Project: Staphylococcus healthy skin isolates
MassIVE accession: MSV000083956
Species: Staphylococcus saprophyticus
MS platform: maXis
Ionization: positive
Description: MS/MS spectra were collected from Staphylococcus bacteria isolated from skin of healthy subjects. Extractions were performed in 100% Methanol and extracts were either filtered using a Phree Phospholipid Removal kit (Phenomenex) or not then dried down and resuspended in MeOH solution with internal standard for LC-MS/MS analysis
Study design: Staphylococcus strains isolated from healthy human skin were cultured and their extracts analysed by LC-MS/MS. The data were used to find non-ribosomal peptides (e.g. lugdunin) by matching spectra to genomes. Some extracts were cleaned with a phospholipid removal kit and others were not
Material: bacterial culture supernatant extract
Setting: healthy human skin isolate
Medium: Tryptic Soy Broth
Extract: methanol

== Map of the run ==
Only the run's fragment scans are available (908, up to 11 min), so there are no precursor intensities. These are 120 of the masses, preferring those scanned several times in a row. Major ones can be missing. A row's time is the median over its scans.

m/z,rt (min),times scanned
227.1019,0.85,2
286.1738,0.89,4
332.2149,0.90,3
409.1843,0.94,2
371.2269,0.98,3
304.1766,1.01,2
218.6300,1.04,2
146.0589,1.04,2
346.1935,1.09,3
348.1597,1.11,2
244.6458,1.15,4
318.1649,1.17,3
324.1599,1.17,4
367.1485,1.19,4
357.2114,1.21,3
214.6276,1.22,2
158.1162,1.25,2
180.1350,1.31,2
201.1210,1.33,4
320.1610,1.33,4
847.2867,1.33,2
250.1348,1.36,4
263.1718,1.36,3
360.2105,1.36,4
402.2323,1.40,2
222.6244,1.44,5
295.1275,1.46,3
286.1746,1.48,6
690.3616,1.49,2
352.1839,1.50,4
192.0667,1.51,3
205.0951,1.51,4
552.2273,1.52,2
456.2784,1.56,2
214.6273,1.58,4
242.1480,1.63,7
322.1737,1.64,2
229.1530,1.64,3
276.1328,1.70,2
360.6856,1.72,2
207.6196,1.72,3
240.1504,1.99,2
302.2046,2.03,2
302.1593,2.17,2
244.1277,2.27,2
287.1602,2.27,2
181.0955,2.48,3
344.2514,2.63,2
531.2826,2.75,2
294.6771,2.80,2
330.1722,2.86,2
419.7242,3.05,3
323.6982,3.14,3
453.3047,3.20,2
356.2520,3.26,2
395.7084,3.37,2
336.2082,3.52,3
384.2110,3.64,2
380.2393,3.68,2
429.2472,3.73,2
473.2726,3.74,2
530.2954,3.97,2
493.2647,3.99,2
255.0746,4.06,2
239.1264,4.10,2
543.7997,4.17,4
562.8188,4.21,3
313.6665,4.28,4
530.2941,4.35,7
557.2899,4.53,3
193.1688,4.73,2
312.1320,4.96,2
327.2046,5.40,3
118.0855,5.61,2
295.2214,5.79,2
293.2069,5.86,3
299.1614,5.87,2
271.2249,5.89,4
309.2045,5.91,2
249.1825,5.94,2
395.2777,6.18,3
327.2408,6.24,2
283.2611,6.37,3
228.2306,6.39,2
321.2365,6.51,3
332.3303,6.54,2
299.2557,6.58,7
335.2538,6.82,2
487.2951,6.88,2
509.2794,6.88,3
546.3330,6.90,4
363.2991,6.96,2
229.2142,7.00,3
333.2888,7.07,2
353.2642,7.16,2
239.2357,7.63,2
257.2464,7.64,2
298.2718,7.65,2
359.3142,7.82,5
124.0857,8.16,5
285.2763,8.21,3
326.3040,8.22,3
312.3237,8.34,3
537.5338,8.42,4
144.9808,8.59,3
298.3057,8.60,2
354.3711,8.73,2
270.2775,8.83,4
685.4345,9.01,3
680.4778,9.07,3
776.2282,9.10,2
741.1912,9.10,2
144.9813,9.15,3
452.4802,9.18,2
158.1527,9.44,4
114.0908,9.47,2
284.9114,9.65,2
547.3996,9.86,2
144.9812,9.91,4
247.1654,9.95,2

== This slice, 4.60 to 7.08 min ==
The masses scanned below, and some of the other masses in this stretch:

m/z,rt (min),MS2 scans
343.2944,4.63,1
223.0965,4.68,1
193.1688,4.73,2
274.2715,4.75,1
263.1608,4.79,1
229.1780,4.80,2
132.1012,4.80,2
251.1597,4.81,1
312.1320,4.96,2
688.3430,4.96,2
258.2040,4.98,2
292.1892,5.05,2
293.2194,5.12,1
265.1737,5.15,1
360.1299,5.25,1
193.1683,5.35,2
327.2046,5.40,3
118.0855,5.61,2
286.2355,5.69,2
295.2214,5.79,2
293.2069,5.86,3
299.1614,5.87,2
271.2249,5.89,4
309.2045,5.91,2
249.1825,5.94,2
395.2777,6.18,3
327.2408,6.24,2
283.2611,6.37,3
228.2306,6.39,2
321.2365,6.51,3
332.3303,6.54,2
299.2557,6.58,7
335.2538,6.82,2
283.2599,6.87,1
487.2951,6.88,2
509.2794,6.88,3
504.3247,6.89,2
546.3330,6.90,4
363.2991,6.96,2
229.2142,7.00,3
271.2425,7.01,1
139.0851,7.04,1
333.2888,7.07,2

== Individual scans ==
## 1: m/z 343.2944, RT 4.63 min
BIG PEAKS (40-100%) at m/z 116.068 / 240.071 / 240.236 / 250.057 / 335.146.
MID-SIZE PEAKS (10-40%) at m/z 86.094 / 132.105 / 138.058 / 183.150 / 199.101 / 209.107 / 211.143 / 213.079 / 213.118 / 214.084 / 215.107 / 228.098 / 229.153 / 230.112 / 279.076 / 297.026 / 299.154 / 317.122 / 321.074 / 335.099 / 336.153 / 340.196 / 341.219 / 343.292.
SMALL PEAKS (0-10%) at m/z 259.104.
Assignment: Best ion formula, uncertain: C19H39N2O3+. A better scan would help confirm this. Some main peaks are unassigned, so the spectrum may be mixed.

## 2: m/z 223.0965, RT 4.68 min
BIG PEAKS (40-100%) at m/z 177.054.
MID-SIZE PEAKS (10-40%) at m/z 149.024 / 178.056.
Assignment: [M+H]+ of C12H14O4, probably Diethyl phthalate, CCOC(=O)c1ccccc1C(=O)OCC. A better scan would help confirm this. Confidence 0.71.
Possible structures for C12H14O4 [M+H]+ (probability): Diethyl phthalate, CCOC(=O)c1ccccc1C(=O)OCC 0.71; 3,3-diethoxy-2-benzofuran-1-one, CCOC1(OCC)OC(=O)c2ccccc21 0.05; other 0.24
Peak formulas, by exact mass: 149.024: C8H5O3+ (loss of C4H10O); 177.054: C10H9O3+ (loss of C2H6O)

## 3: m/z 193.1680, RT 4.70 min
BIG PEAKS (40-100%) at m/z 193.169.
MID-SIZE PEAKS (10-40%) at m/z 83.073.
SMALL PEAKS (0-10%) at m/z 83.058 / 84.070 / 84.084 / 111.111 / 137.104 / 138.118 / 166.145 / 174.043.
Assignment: Best ion formula, uncertain: C12H21N2+. A better scan would help confirm this.

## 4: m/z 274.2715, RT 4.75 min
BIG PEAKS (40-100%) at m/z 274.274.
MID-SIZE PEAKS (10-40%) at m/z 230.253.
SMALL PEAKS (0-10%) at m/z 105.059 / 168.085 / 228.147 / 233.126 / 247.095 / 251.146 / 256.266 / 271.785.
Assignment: Best ion formula, uncertain: C16H36NO2+. A better scan would help confirm this.

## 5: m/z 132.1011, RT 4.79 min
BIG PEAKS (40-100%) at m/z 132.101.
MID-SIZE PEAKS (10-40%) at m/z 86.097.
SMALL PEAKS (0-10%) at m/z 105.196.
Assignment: Tentatively Leucine, CC(C)CC(N)C(=O)O or a related isomer (C6H13NO2, [M+H]+). Confidence 0.56. Likely class: Carboxylic acids and derivatives. A better scan would help confirm this.
Peak formulas, by exact mass: 86.097: C5H12N+ (loss of CH2O2); 132.101: precursor

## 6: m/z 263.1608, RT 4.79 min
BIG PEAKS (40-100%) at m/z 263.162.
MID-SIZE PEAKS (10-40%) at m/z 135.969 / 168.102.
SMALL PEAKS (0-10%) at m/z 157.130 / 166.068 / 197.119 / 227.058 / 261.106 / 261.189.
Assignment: Best ion formula, uncertain: C14H24NaO3+. This ion alone may not settle the call.

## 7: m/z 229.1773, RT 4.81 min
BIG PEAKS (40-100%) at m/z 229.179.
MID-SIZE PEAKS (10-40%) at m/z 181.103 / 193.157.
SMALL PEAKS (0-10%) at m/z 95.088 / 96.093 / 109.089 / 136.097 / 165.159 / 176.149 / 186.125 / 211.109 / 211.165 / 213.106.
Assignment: Best ion formula, uncertain: C13H25O3+. A better scan would help confirm this.

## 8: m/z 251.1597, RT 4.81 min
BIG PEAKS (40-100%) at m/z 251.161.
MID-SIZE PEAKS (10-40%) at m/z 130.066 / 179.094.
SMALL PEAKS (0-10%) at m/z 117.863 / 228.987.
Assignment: Best ion formula, uncertain: C13H24NaO3+. This ion alone may not settle the call.

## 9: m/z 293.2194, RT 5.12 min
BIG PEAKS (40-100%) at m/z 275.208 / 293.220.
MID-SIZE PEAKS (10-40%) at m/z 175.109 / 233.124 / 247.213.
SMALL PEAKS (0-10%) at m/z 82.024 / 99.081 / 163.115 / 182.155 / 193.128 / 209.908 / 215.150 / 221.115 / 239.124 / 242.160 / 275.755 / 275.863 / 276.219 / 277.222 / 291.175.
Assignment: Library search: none. Ranked ion formulas (unconfirmed): C12H29N4O4+, score 0.23. Losses from the precursor: H2O to 275.208, CH2O2 to 247.213.

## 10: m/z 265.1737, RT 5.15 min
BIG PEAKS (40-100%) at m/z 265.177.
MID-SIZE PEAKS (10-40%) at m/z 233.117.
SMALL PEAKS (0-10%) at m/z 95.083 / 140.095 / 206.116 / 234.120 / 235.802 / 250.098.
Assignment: Best ion formula, uncertain: C14H26NaO3+. This ion alone may not settle the call.

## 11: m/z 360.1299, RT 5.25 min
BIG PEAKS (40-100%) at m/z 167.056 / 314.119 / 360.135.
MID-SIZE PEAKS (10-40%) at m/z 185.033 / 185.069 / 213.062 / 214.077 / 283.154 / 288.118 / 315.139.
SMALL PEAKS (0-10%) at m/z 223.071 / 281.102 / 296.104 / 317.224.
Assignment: Composition C21H18N3O3+; not identified further. Confidence 0.94. Likely class: Carboxylic acids and derivatives. A better scan would help confirm this.
Peak formulas, by exact mass: 185.069: C11H9N2O+; 360.135: precursor

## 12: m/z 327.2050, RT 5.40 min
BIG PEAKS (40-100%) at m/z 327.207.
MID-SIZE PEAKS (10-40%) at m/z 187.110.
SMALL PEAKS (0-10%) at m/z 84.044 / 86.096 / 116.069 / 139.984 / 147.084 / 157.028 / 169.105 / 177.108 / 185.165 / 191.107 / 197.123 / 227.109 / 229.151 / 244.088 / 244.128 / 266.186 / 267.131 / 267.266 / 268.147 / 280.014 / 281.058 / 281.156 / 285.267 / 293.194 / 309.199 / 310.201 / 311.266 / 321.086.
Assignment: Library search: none. Formula: undetermined. Low-mass fragments fit 116.069 C5H10NO2+, 86.096 C5H12N+. Possible markers: 86.096 (leucine or isoleucine immonium).

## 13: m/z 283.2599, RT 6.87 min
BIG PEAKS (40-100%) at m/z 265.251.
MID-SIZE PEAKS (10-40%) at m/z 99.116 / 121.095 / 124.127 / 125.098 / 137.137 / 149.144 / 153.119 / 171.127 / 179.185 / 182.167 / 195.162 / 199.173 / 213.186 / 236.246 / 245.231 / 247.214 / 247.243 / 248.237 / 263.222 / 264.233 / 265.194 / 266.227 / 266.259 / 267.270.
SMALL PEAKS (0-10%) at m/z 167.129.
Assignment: Best ion formula, uncertain: C18H35O2+.

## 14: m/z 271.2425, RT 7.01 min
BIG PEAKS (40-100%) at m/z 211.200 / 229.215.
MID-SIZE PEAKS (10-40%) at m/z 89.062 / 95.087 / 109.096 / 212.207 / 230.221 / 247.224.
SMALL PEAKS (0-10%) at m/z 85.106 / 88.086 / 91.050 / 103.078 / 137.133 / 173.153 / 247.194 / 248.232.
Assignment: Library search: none. Formula: undetermined. Low-mass fragments fit 95.087 C7H11+.

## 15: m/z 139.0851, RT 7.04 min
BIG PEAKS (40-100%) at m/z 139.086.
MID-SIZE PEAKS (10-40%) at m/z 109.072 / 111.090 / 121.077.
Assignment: C7H11N2O+; most likely C7H10N2O as [M+H]+. No structure assigned. Confidence 0.74.
Possible structures for C7H10N2O [M+H]+ (probability): N-(5-imino-3-methylcyclopenten-1-yl)formamide, CC1C=C(NC=O)C(=N)C1 0.28; 2-(4,5-dihydroimidazol-1-yl)but-3-enal, C=CC(C=O)N1C=NCC1 0.09; other 0.63
Peak formulas, by exact mass: 111.090: C6H11N2+ (loss of CO); 121.077: C7H9N2+ (loss of H2O); 139.086: precursor

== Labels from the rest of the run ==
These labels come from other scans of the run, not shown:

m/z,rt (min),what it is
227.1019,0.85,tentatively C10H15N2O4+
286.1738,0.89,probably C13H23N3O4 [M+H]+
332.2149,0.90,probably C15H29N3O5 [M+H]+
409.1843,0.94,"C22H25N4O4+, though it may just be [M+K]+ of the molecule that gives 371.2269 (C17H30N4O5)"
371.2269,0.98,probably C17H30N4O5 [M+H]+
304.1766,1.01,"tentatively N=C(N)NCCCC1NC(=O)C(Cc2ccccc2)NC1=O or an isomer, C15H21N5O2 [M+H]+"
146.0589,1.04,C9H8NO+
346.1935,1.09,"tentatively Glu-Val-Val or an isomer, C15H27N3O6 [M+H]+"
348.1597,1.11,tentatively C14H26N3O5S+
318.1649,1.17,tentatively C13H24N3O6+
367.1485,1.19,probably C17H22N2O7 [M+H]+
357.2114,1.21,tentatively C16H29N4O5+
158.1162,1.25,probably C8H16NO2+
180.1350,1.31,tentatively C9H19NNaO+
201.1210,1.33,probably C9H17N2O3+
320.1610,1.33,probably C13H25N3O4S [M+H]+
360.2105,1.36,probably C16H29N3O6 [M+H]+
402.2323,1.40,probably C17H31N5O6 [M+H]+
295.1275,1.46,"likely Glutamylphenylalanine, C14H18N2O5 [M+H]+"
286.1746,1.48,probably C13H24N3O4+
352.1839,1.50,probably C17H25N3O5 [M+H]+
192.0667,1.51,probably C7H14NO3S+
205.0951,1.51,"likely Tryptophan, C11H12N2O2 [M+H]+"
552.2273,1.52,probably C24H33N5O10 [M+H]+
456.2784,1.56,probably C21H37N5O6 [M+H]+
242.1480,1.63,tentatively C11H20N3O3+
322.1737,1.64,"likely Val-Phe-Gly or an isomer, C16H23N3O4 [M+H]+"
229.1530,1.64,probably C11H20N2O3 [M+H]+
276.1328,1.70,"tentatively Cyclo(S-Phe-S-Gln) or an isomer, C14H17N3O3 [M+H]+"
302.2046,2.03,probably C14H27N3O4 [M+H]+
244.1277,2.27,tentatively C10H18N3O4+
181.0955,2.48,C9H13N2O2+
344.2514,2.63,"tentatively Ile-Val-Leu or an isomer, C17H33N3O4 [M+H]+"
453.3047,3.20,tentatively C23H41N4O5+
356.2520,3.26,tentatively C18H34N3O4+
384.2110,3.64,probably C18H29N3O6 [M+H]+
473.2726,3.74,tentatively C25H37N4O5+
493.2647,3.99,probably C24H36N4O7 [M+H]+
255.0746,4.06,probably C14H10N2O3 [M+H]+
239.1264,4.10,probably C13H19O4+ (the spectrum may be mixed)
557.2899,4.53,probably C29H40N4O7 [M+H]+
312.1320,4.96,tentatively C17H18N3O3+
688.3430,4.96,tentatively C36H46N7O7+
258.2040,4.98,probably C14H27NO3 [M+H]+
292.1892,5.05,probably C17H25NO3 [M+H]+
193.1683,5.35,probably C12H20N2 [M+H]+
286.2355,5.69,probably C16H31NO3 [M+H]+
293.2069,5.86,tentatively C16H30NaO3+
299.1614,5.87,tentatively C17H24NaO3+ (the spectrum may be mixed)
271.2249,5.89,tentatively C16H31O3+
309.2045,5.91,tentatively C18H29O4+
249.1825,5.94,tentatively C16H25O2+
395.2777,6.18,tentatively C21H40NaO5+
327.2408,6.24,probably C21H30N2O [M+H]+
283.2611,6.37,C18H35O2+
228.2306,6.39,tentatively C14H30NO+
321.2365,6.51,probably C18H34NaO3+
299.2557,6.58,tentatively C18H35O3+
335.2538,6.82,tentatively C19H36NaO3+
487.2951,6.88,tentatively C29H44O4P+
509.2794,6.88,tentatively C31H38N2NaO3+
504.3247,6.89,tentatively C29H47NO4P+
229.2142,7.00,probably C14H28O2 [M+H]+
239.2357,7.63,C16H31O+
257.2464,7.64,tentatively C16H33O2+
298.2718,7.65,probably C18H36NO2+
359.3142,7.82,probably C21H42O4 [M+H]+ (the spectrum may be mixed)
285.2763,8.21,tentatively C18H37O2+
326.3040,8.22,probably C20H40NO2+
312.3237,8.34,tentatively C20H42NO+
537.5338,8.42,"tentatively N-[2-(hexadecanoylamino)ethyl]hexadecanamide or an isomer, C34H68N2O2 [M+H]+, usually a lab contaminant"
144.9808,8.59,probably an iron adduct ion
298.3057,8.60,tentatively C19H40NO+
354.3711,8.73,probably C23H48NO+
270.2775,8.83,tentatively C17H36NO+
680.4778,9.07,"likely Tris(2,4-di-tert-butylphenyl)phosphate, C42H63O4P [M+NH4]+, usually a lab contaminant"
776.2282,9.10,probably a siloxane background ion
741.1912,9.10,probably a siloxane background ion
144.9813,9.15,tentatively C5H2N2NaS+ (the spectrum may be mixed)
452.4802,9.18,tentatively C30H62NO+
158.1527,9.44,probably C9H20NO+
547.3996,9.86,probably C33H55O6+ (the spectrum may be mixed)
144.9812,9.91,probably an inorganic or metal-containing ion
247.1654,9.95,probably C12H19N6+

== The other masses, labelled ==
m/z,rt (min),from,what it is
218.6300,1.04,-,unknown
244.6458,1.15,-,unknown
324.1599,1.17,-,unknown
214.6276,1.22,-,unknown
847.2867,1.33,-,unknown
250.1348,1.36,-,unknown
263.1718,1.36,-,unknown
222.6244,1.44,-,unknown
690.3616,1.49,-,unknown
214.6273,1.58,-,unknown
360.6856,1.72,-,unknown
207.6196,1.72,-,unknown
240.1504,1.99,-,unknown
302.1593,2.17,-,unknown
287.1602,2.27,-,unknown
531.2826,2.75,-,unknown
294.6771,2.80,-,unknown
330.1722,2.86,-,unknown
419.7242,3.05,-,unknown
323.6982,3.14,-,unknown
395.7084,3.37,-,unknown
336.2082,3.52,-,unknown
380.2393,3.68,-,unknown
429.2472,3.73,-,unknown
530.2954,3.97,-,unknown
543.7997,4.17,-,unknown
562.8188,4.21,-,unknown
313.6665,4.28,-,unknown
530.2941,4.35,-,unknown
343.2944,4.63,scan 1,tentatively C19H39N2O3+ (the spectrum may be mixed)
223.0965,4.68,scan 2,"likely Diethyl phthalate, C12H14O4 [M+H]+, usually a lab contaminant"
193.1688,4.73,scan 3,tentatively C12H21N2+
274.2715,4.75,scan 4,tentatively C16H36NO2+
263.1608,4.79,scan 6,tentatively C14H24NaO3+
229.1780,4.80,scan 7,tentatively C13H25O3+
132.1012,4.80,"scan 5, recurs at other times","tentatively Leucine or an isomer, C6H13NO2 [M+H]+ (perhaps background, or a peak's tail)"
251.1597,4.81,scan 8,tentatively C13H24NaO3+
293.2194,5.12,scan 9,unknown
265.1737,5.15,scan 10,tentatively C14H26NaO3+
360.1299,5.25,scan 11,probably C21H18N3O3+
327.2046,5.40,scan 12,unknown
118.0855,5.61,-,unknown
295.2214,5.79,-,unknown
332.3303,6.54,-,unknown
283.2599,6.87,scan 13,tentatively C18H35O2+
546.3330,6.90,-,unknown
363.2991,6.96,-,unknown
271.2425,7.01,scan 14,unknown
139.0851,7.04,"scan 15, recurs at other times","probably C7H10N2O [M+H]+ (perhaps background, or a peak's tail)"
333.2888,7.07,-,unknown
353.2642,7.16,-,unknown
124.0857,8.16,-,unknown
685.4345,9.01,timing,"probably [M+Na]+ of the molecule that gives 680.4778 (likely Tris(2,4-di-tert-butylphenyl)phosphate), usually a lab contaminant"
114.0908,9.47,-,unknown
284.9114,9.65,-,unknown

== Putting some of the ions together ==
- At 9.07 min, 2 masses probably come from one molecule, likely Tris(2,4-di-tert-butylphenyl)phosphate (C42H63O4P), usually a lab contaminant: 680.4778 [M+NH4]+ and 685.4345 [M+Na]+.